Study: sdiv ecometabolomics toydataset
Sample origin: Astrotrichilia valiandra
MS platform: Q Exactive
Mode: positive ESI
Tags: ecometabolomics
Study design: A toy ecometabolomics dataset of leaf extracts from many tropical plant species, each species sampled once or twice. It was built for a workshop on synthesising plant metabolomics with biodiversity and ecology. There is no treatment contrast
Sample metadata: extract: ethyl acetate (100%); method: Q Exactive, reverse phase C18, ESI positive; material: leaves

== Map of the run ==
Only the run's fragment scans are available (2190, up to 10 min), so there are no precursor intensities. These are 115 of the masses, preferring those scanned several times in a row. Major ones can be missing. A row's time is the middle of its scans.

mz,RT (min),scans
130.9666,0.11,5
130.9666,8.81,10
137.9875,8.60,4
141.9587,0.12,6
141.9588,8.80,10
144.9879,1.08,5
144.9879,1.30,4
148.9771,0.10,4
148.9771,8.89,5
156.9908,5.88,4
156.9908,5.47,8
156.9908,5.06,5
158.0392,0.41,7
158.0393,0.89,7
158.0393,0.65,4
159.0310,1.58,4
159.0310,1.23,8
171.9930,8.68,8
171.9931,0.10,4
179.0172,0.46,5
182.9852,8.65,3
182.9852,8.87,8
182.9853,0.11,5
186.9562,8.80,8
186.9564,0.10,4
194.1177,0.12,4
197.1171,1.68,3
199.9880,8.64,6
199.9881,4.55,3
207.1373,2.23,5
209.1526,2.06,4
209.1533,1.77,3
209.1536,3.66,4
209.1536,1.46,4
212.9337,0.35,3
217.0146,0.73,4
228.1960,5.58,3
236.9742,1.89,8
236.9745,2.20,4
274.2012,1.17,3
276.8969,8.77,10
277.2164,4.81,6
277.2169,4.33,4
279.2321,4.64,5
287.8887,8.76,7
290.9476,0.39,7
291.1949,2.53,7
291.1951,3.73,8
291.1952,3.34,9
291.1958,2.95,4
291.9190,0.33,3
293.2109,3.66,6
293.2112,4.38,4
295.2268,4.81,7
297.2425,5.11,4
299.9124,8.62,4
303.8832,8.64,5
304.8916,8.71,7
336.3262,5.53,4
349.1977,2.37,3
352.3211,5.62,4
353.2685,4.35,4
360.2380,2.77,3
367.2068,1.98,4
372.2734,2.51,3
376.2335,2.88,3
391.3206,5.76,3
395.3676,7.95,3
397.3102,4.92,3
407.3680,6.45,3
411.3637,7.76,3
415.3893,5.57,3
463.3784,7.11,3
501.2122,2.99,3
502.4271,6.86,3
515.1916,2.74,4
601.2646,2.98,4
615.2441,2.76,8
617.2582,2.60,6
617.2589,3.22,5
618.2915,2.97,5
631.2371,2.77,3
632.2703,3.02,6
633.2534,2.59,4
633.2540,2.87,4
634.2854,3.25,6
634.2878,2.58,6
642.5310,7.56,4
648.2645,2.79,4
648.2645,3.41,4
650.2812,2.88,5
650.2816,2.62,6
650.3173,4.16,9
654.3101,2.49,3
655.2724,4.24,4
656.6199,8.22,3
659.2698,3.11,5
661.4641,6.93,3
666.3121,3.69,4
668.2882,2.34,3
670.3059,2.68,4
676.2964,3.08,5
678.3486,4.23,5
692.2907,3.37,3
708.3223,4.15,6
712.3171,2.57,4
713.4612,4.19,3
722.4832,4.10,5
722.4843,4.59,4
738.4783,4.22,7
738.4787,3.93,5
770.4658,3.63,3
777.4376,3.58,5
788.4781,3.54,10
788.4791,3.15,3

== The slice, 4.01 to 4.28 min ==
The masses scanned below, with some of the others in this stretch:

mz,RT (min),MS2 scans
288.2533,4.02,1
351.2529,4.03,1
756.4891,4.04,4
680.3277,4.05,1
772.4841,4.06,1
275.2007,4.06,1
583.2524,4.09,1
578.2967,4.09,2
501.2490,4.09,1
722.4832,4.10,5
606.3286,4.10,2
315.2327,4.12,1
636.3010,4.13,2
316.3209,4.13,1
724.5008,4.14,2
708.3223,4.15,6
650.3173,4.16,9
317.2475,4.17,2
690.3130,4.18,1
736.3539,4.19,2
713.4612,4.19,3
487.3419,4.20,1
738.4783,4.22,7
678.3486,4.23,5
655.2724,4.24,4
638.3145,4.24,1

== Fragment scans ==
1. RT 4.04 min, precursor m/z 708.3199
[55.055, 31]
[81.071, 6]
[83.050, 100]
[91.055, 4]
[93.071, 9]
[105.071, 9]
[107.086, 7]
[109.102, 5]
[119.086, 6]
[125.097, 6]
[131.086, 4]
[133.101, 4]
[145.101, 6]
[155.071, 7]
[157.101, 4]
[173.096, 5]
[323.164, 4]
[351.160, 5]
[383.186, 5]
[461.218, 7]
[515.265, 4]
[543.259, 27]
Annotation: [M+NH4]+ of C35H46O14; a weak lead is C=C1C(OC(C)=O)C(OC(=O)C(C)=CC)C(=O)C(C)(C)C=CC(C)C(=O)C2(OC(C)=O)CC(C)(OC(C)=O)C(OC(C)=O)C2C1OC(C)=O or something close to it. Confidence 0.51.
Candidates for C35H46O14 [M+NH4]+, with the chance of each:
  C=C1C(OC(C)=O)C(OC(=O)C(C)=CC)C(=O)C(C)(C)C=CC(C)C(=O)C2(OC(C)=O)CC(C)(OC(C)=O)C(OC(C)=O)C2C1OC(C)=O (0.11)
  not listed (0.89)
Assigned peaks:
  543.259: C30H39O9+ (C5H11NO5 lost)
  515.265: C29H39O8+ (C6H11NO6 lost)
  461.218: C25H33O8+
  383.186: C23H27O5+
  351.160: C22H23O4+
  173.096: C12H13O+
  157.101: C12H13+
  155.071: C8H11O3+
  145.101: C11H13+
  133.101: C10H13+
  131.086: C10H11+
  125.097: C8H13O+
  119.086: C9H11+
  109.102: C8H13+
  107.086: C8H11+
  105.071: C8H9+
  93.071: C7H9+
  91.055: C7H7+
  83.050: C5H7O+
  81.071: C6H9+
  55.055: C4H7+

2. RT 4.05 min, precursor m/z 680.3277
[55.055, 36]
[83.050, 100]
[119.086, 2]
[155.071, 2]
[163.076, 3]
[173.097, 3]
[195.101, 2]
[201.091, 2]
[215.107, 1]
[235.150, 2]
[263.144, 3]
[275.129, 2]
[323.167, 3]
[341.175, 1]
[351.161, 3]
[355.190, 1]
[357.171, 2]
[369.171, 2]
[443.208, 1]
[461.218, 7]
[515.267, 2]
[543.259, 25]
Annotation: Ion formula probably C34H50NO13+. Confidence 0.68.
Assigned peaks:
  543.259: C30H39O9+ (C4H11NO4 lost)
  461.218: C25H33O8+
  83.050: C5H7O+
  55.055: C4H7+

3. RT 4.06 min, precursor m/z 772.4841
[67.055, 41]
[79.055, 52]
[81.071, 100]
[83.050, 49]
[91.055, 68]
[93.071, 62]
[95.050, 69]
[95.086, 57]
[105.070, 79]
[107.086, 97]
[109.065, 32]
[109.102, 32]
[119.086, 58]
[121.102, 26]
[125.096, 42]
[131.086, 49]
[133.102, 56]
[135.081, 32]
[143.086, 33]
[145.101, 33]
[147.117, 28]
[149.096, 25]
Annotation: C40H70NO13+; most likely C40H66O13 as [M+NH4]+. No structure assigned. Confidence 0.84.
Candidates for C40H66O13 [M+NH4]+, with the chance of each:
  Laidlomycin propionate, CCC(=O)OCC1(O)OC(C2CC(C)C(C3(C)CCC(C4(C)CCC5(CC(O)C(C)C(C(C)C(OC(=O)CC)C(C)C(=O)O)O5)O4)O3)O2)C(C)CC1C (0.47)
  COC1CC(CC2CCC(C)C(C(C)C(=O)O)O2)OC2(OC(C)(C3CCC(C)(C4OC(C5OC(C)(O)C(C)C(O)C5C)CC4C(=O)O)O3)CC2C)C1C (0.05)
  Grisorixin G1, COC1CC(CC2CCC(C)C(C(C)C(=O)O)O2)OC2(OC(C)(C3CCC(C)(C4OC(C5OC(C)(O)C(C)CC5C(=O)O)CC4CO)O3)CC2C)C1C (0.05)
  COC1CC(CC2CCC(C)C(C(C)C(=O)O)O2)OC2(OC(C)(C3CCC(C)(C4OC(C5OC(C)(O)C(C)(O)CC5C(=O)O)CC4C)O3)CC2C)C1C (0.04)
  CCC(=O)OC1CC2(CCC(C)(C3CCC(C)(C4OC(C5OC(O)(CO)C(C)CC5C)CC4C)O3)O2)OC(C(C)C(OC(=O)CC)C(C)C(=O)O)C1C (0.03)
  not listed (0.36)
Assigned peaks:
  149.096: C10H13O+
  147.117: C11H15+
  145.101: C11H13+
  143.086: C11H11+
  135.081: C9H11O+
  133.102: C10H13+
  131.086: C10H11+
  125.096: C8H13O+
  121.102: C9H13+
  119.086: C9H11+
  109.102: C8H13+
  109.065: C7H9O+
  107.086: C8H11+
  105.070: C8H9+
  95.086: C7H11+
  95.050: C6H7O+
  93.071: C7H9+
  91.055: C7H7+
  83.050: C5H7O+
  81.071: C6H9+
  79.055: C6H7+
  67.055: C5H7+

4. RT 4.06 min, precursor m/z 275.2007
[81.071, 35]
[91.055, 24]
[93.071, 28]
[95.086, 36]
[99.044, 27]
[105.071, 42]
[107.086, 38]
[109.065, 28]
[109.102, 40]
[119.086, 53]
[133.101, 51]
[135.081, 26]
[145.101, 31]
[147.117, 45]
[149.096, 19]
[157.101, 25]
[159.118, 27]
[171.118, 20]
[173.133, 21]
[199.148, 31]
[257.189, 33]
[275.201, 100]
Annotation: The ion is C18H27O2+. Confidence 1.00. Likely class: Fatty Acyls.
Assigned peaks:
  275.201: precursor
  199.148: C15H19+ (C3H8O2 lost)
  173.133: C13H17+ (C5H10O2 lost)
  171.118: C13H15+ (C5H12O2 lost)
  159.118: C12H15+ (C6H12O2 lost)
  157.101: C12H13+ (C6H14O2 lost)
  149.096: C10H13O+ (C8H14O lost)
  147.117: C11H15+ (C7H12O2 lost)
  145.101: C11H13+ (C7H14O2 lost)
  135.081: C9H11O+ (C9H16O lost)
  133.101: C10H13+ (C8H14O2 lost)
  119.086: C9H11+ (C9H16O2 lost)
  109.102: C8H13+ (C10H14O2 lost)
  109.065: C7H9O+ (C11H18O lost)
  107.086: C8H11+ (C10H16O2 lost)
  105.071: C8H9+ (C10H18O2 lost)
  99.044: C5H7O2+ (C13H20 lost)
  95.086: C7H11+ (C11H16O2 lost)
  93.071: C7H9+ (C11H18O2 lost)
  91.055: C7H7+ (C11H20O2 lost)
  81.071: C6H9+ (C12H18O2 lost)

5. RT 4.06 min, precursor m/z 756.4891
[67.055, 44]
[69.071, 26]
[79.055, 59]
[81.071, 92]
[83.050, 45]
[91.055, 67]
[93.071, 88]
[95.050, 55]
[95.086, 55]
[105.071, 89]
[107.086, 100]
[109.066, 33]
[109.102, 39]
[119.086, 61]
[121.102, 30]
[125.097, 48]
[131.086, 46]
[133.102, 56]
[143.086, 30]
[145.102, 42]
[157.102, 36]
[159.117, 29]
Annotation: C40H70NO12+; most likely C40H66O12 as [M+NH4]+. No structure assigned. Confidence 0.78.
Assigned peaks:
  159.117: C12H15+
  157.102: C12H13+
  145.102: C11H13+
  143.086: C11H11+
  133.102: C10H13+
  131.086: C10H11+
  125.097: C8H13O+
  121.102: C9H13+
  119.086: C9H11+
  109.102: C8H13+
  109.066: C7H9O+
  107.086: C8H11+
  105.071: C8H9+
  95.086: C7H11+
  95.050: C6H7O+
  93.071: C7H9+
  91.055: C7H7+
  83.050: C5H7O+
  81.071: C6H9+
  79.055: C6H7+
  69.071: C5H9+
  67.055: C5H7+

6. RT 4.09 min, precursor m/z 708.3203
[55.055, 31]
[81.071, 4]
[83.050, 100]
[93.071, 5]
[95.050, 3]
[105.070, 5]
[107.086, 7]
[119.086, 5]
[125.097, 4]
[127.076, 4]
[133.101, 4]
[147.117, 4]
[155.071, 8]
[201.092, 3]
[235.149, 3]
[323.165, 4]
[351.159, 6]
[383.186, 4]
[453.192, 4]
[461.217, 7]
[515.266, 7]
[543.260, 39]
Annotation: [M+NH4]+ of C35H46O14; a weak lead is C=C1C(OC(C)=O)C(OC(=O)C(C)=CC)C(=O)C(C)(C)C=CC(C)C(=O)C2(OC(C)=O)CC(C)(OC(C)=O)C(OC(C)=O)C2C1OC(C)=O or something close to it. Confidence 0.51.
Candidates for C35H46O14 [M+NH4]+, with the chance of each:
  C=C1C(OC(C)=O)C(OC(=O)C(C)=CC)C(=O)C(C)(C)C=CC(C)C(=O)C2(OC(C)=O)CC(C)(OC(C)=O)C(OC(C)=O)C2C1OC(C)=O (0.11)
  not listed (0.89)
Assigned peaks:
  543.260: C30H39O9+ (C5H11NO5 lost)
  515.266: C29H39O8+ (C6H11NO6 lost)
  461.217: C25H33O8+
  453.192: C26H29O7+
  351.159: C22H23O4+
  155.071: C8H11O3+
  125.097: C8H13O+
  119.086: C9H11+
  107.086: C8H11+
  105.070: C8H9+
  93.071: C7H9+
  83.050: C5H7O+
  81.071: C6H9+
  55.055: C4H7+

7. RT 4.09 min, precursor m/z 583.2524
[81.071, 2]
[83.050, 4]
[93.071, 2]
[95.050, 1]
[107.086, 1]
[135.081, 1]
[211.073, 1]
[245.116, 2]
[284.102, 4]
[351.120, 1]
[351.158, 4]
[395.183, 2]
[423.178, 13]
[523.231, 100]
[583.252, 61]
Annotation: Ion formula probably C30H40NaO10+. Confidence 0.65.
Assigned peaks:
  583.252: precursor
  523.231: C28H36NaO8+ (C2H4O2 lost)
  423.178: C23H28NaO6+ (C7H12O4 lost)

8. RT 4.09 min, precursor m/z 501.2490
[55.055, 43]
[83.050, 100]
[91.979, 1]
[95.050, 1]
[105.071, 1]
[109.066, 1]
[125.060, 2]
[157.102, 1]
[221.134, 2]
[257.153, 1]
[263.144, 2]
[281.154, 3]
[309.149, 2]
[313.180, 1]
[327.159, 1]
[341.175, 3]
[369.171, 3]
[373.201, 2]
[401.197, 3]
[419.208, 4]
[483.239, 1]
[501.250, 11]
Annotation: C28H37O8+; most likely C28H36O8 as [M+H]+. No structure assigned. Confidence 0.79.
Candidates for C28H36O8 [M+H]+, with the chance of each:
  Angeloylgomisin H, CC=C(C)C(=O)Oc1c(OC)c(OC)cc2c1-c1c(cc(OC)c(OC)c1OC)CC(C)(O)C(C)C2 (0.24)
  CC=C(C)C(=O)Oc1c(OC)c(OC)cc2c1-c1c(cc(OC)c(OC)c1OC)C(O)C(C)C(C)C2 (0.04)
  not listed (0.72)
Assigned peaks:
  501.250: precursor
  83.050: C5H7O+
  55.055: C4H7+

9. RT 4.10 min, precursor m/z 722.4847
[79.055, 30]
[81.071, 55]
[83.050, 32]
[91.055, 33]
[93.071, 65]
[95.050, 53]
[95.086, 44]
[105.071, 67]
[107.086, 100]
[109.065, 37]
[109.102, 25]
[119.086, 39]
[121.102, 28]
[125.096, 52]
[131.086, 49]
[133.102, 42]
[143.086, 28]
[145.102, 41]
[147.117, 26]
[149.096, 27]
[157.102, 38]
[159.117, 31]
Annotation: C40H68NO10+; most likely C40H64O10 as [M+NH4]+. No structure assigned. Confidence 0.77.
Assigned peaks:
  159.117: C12H15+
  157.102: C12H13+
  149.096: C10H13O+
  147.117: C11H15+
  145.102: C11H13+
  143.086: C11H11+
  133.102: C10H13+
  131.086: C10H11+
  125.096: C8H13O+
  121.102: C9H13+
  119.086: C9H11+
  109.102: C8H13+
  109.065: C7H9O+
  107.086: C8H11+
  105.071: C8H9+
  95.086: C7H11+
  95.050: C6H7O+
  93.071: C7H9+
  91.055: C7H7+
  83.050: C5H7O+
  81.071: C6H9+
  79.055: C6H7+

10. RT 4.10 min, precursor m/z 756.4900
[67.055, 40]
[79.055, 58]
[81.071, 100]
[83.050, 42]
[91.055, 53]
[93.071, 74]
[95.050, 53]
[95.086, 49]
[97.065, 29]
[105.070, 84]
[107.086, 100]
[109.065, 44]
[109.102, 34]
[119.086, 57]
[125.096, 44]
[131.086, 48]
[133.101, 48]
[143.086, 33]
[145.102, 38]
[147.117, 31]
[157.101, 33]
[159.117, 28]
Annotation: C40H70NO12+; most likely C40H66O12 as [M+NH4]+. No structure assigned. Confidence 0.78.
Assigned peaks:
  159.117: C12H15+
  157.101: C12H13+
  147.117: C11H15+
  145.102: C11H13+
  143.086: C11H11+
  133.101: C10H13+
  131.086: C10H11+
  125.096: C8H13O+
  119.086: C9H11+
  109.102: C8H13+
  109.065: C7H9O+
  107.086: C8H11+
  105.070: C8H9+
  97.065: C6H9O+
  95.086: C7H11+
  95.050: C6H7O+
  93.071: C7H9+
  91.055: C7H7+
  83.050: C5H7O+
  81.071: C6H9+
  79.055: C6H7+
  67.055: C5H7+

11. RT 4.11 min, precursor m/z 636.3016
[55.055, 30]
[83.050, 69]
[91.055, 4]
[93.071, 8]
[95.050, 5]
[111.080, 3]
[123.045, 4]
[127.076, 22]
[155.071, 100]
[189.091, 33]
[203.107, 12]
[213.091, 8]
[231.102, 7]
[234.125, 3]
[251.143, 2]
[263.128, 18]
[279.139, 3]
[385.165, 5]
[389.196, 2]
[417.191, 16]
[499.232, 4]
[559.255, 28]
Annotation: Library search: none. Candidate ion formulas, none certain: C32H46NO12+, score 0.47. Low-mass fragments fit 127.076 C7H11O2+, 95.050 C6H7O+, 93.071 C7H9+, 83.050 C5H7O+.

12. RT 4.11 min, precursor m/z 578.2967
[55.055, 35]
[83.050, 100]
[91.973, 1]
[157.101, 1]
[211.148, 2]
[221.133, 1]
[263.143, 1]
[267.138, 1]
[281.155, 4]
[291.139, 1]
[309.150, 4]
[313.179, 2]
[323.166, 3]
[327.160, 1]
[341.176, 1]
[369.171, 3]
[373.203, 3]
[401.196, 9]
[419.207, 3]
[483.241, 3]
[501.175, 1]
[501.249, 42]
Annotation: C30H44NO10+; most likely C30H40O10 as [M+NH4]+. No structure assigned. Confidence 0.99.
Assigned peaks:
  501.249: C28H37O8+ (C2H7NO2 lost)
  401.196: C23H29O6+ (C7H15NO4 lost)
  83.050: C5H7O+
  55.055: C4H7+

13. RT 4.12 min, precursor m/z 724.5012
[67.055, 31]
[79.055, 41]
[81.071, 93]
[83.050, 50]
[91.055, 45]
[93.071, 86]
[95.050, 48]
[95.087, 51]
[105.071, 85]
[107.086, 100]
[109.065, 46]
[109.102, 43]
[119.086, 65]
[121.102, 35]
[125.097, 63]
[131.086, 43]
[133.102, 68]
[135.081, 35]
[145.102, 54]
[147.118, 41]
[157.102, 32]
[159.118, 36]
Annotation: C40H70NO10+; most likely C40H66O10 as [M+NH4]+. No structure assigned. Confidence 0.81.
Assigned peaks:
  159.118: C12H15+
  157.102: C12H13+
  147.118: C11H15+
  145.102: C11H13+
  135.081: C9H11O+
  133.102: C10H13+
  131.086: C10H11+
  125.097: C8H13O+
  121.102: C9H13+
  119.086: C9H11+
  109.102: C8H13+
  109.065: C7H9O+
  107.086: C8H11+
  105.071: C8H9+
  95.087: C7H11+
  95.050: C6H7O+
  93.071: C7H9+
  91.055: C7H7+
  83.050: C5H7O+
  81.071: C6H9+
  79.055: C6H7+
  67.055: C5H7+

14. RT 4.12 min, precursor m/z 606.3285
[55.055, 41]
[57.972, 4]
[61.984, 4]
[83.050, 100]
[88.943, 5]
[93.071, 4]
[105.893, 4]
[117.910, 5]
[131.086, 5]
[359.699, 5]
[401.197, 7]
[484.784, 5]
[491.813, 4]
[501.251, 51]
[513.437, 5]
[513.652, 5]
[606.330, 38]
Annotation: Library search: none. Formula: undetermined. Low-mass fragments fit 131.086 C10H11+, 83.050 C5H7O+.

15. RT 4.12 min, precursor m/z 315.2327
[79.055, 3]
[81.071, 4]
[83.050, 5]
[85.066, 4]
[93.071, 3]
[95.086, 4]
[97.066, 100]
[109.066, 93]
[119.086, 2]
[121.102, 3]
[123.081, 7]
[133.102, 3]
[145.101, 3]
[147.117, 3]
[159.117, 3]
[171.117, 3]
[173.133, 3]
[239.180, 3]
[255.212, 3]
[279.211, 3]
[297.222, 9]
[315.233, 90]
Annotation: Level 2: progesterone | C21H30O2 | [M+H]+ | CC(=O)C1CCC2C3CCC4=CC(=O)CCC4(C)C3CCC12C Ambiguous: CC(=O)C1CCC2C3CC=C4CC(=O)CCC4(C)C3CCC12C fits too. Belongs to Lipids and lipid-like molecules > Steroids and steroid derivatives.
Assigned peaks:
  315.233: precursor
  297.222: C21H29O+ (H2O lost)
  279.211: C21H27+ (2 H2O lost)
  255.212: C19H27+ (C2H4O2 lost)
  239.180: C18H23+ (C3H8O2 lost)
  173.133: C13H17+ (C8H14O2 lost)
  171.117: C13H15+ (C8H16O2 lost)
  159.117: C12H15+ (C9H16O2 lost)
  147.117: C11H15+ (C10H16O2 lost)
  145.101: C11H13+ (C10H18O2 lost)
  133.102: C10H13+ (C11H18O2 lost)
  123.081: C8H11O+ (C13H20O lost)
  121.102: C9H13+ (C12H18O2 lost)
  119.086: C9H11+ (C12H20O2 lost)
  109.066: C7H9O+
  97.066: C6H9O+
  95.086: C7H11+
  93.071: C7H9+
  85.066: C5H9O+
  83.050: C5H7O+
  81.071: C6H9+
  79.055: C6H7+

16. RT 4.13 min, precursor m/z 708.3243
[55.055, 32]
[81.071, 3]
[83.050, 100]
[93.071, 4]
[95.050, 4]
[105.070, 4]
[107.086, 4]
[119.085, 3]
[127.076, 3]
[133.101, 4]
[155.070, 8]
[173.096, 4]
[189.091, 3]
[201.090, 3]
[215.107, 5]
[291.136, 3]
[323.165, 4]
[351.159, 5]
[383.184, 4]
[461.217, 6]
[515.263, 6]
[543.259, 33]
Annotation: [M+NH4]+ of C35H46O14; a weak lead is C=C1C(OC(C)=O)C(OC(=O)C(C)=CC)C(=O)C(C)(C)C=CC(C)C(=O)C2(OC(C)=O)CC(C)(OC(C)=O)C(OC(C)=O)C2C1OC(C)=O or something close to it. Confidence 0.51.
Candidates for C35H46O14 [M+NH4]+, with the chance of each:
  C=C1C(OC(C)=O)C(OC(=O)C(C)=CC)C(=O)C(C)(C)C=CC(C)C(=O)C2(OC(C)=O)CC(C)(OC(C)=O)C(OC(C)=O)C2C1OC(C)=O (0.11)
  not listed (0.89)
Assigned peaks:
  543.259: C30H39O9+ (C5H11NO5 lost)
  461.217: C25H33O8+
  323.165: C21H23O3+
  215.107: C14H15O2+
  155.070: C8H11O3+
  83.050: C5H7O+
  55.055: C4H7+

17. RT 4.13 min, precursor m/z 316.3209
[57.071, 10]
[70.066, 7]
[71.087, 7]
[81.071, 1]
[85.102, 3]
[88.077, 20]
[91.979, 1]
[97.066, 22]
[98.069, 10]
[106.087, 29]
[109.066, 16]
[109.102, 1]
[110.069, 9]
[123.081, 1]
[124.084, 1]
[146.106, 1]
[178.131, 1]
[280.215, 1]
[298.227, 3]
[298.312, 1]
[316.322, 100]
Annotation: The ion is C19H42NO2+. This scan alone may not settle the call. Confidence 0.98.
Assigned peaks:
  316.322: precursor
  97.066: C6H9O+
  85.102: C6H13+
  71.087: C5H11+
  57.071: C4H9+

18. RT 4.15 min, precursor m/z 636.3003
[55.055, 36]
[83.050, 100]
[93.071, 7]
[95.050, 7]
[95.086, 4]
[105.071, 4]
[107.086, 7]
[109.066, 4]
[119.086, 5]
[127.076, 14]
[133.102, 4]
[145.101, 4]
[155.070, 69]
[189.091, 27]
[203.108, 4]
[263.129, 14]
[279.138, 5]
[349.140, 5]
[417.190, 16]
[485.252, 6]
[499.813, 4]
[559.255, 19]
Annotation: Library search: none. Formula: undetermined. Low-mass fragments fit 127.076 C7H11O2+, 119.086 C9H11+, 107.086 C8H11+, 95.050 C6H7O+, 93.071 C7H9+, 83.050 C5H7O+.

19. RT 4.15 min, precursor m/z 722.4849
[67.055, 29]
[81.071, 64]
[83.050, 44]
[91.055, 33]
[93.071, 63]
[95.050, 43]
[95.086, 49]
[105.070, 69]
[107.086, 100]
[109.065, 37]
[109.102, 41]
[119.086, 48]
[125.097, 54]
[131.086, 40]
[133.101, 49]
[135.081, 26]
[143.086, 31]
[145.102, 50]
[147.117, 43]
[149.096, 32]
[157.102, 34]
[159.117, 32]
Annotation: Level 3: related to the [M+NH4]+ ion of Momordicoside L, CC(CC=CC(C)(C)O)C1CCC2(C)C3C(OC4OC(CO)C(O)C(O)C4O)C=C4C(CCC(O)C4(C)C)C3(C=O)CCC12C, with +C4H6O (+70.0419 Da). Likely C40H64O10, observed as [M+NH4]+. The link is tentative.
Assigned peaks:
  159.117: C12H15+
  157.102: C12H13+
  149.096: C10H13O+
  147.117: C11H15+
  145.102: C11H13+
  143.086: C11H11+
  133.101: C10H13+
  131.086: C10H11+
  125.097: C8H13O+
  119.086: C9H11+
  109.102: C8H13+
  107.086: C8H11+
  105.070: C8H9+
  95.086: C7H11+
  93.071: C7H9+
  91.055: C7H7+
  81.071: C6H9+
  67.055: C5H7+

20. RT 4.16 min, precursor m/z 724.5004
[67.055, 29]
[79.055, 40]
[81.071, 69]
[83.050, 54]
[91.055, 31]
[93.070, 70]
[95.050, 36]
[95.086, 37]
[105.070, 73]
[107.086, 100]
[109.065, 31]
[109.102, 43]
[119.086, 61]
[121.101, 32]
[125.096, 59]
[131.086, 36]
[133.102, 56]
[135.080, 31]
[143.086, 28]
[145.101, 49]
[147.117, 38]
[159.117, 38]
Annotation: C40H70NO10+; most likely C40H66O10 as [M+NH4]+. No structure assigned. Confidence 0.81.
Assigned peaks:
  159.117: C12H15+
  147.117: C11H15+
  145.101: C11H13+
  143.086: C11H11+
  135.080: C9H11O+
  133.102: C10H13+
  131.086: C10H11+
  125.096: C8H13O+
  121.101: C9H13+
  119.086: C9H11+
  109.102: C8H13+
  109.065: C7H9O+
  107.086: C8H11+
  105.070: C8H9+
  95.086: C7H11+
  95.050: C6H7O+
  93.070: C7H9+
  91.055: C7H7+
  83.050: C5H7O+
  81.071: C6H9+
  79.055: C6H7+
  67.055: C5H7+

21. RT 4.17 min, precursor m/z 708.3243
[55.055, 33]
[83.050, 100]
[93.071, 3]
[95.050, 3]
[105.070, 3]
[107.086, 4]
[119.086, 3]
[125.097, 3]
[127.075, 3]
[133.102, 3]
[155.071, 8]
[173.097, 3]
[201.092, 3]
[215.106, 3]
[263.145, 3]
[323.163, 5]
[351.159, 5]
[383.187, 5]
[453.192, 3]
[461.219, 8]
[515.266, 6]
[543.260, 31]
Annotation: [M+NH4]+ of C35H46O14; a weak lead is C=C1C(OC(C)=O)C(OC(=O)C(C)=CC)C(=O)C(C)(C)C=CC(C)C(=O)C2(OC(C)=O)CC(C)(OC(C)=O)C(OC(C)=O)C2C1OC(C)=O or something close to it. Confidence 0.51.
Candidates for C35H46O14 [M+NH4]+, with the chance of each:
  C=C1C(OC(C)=O)C(OC(=O)C(C)=CC)C(=O)C(C)(C)C=CC(C)C(=O)C2(OC(C)=O)CC(C)(OC(C)=O)C(OC(C)=O)C2C1OC(C)=O (0.11)
  not listed (0.89)
Assigned peaks:
  543.260: C30H39O9+ (C5H11NO5 lost)
  515.266: C29H39O8+ (C6H11NO6 lost)
  461.219: C25H33O8+
  383.187: C23H27O5+
  351.159: C22H23O4+
  155.071: C8H11O3+
  107.086: C8H11+
  83.050: C5H7O+
  55.055: C4H7+

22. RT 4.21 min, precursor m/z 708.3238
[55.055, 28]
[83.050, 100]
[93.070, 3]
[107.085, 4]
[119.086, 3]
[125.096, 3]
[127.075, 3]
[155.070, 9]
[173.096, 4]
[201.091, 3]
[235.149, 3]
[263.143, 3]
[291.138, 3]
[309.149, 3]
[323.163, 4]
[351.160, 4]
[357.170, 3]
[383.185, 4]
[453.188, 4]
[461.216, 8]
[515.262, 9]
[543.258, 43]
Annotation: [M+NH4]+ of C35H46O14; a weak lead is C=C1C(OC(C)=O)C(OC(=O)C(C)=CC)C(=O)C(C)(C)C=CC(C)C(=O)C2(OC(C)=O)CC(C)(OC(C)=O)C(OC(C)=O)C2C1OC(C)=O or something close to it. Confidence 0.51.
Candidates for C35H46O14 [M+NH4]+, with the chance of each:
  C=C1C(OC(C)=O)C(OC(=O)C(C)=CC)C(=O)C(C)(C)C=CC(C)C(=O)C2(OC(C)=O)CC(C)(OC(C)=O)C(OC(C)=O)C2C1OC(C)=O (0.11)
  not listed (0.89)
Assigned peaks:
  383.185: C23H27O5+
  351.160: C22H23O4+
  173.096: C12H13O+
  155.070: C8H11O3+
  83.050: C5H7O+
  55.055: C4H7+

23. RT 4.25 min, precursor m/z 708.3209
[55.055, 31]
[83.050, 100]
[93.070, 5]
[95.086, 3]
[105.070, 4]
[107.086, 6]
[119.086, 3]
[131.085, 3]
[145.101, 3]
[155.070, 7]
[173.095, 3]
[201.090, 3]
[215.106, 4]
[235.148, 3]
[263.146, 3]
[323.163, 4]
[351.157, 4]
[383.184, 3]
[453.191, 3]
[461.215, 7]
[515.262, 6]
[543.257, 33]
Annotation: [M+NH4]+ of C35H46O14; a weak lead is C=C1C(OC(C)=O)C(OC(=O)C(C)=CC)C(=O)C(C)(C)C=CC(C)C(=O)C2(OC(C)=O)CC(C)(OC(C)=O)C(OC(C)=O)C2C1OC(C)=O or something close to it. Confidence 0.51.
Candidates for C35H46O14 [M+NH4]+, with the chance of each:
  C=C1C(OC(C)=O)C(OC(=O)C(C)=CC)C(=O)C(C)(C)C=CC(C)C(=O)C2(OC(C)=O)CC(C)(OC(C)=O)C(OC(C)=O)C2C1OC(C)=O (0.11)
  not listed (0.89)
Assigned peaks:
  155.070: C8H11O3+
  107.086: C8H11+
  105.070: C8H9+
  93.070: C7H9+
  83.050: C5H7O+
  55.055: C4H7+

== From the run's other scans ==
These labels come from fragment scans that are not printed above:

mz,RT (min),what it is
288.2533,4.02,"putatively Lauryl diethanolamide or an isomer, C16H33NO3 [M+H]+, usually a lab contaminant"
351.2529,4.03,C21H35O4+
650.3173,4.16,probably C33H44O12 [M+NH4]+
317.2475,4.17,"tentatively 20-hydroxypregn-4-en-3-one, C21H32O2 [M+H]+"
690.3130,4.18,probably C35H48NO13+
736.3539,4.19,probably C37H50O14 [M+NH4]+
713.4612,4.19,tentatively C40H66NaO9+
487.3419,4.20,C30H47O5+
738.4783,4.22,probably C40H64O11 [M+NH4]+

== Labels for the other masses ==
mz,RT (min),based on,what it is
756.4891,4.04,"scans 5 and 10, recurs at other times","probably C40H66O12 [M+NH4]+ (perhaps background, or a peak's tail)"
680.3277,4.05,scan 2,tentatively C34H50NO13+
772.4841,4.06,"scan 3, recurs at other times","probably C40H66O13 [M+NH4]+ (perhaps background, or a peak's tail)"
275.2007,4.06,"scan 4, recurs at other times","C18H27O2+ (perhaps background, or a peak's tail)"
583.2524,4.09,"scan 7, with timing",probably [M+Na]+ of the molecule that gives 578.2967 (C30H40O10)
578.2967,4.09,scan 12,probably C30H40O10 [M+NH4]+
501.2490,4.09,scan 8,probably C28H36O8 [M+H]+
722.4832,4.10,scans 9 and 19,probably C40H64O10 [M+NH4]+
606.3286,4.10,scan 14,unassigned
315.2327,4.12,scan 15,"putatively progesterone or an isomer, C21H30O2 [M+H]+"
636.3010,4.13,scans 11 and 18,unassigned
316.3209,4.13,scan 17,probably C19H42NO2+
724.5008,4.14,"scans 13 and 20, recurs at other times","probably C40H66O10 [M+NH4]+ (perhaps background, or a peak's tail)"
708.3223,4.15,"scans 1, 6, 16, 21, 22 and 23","tentatively C=C1C(OC(C)=O)C(OC(=O)C(C)=CC)C(=O)C(C)(C)C=CC(C)C(=O)C2(OC(C)=O)CC(C)(OC(C)=O)C(OC(C)=O)C2C1OC(C)=O or an isomer, C35H46O14 [M+NH4]+"
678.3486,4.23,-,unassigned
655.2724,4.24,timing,probably [M+Na]+ of the molecule that gives 650.3173 (C33H44O12)
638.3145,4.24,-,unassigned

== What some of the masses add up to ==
- At 4.09 min, 2 masses probably come from one molecule, C30H40O10: 578.2967 [M+NH4]+ and 583.2524 [M+Na]+.
- At 4.16 min, 2 masses probably come from one molecule, C33H44O12: 650.3173 [M+NH4]+ and 655.2724 [M+Na]+.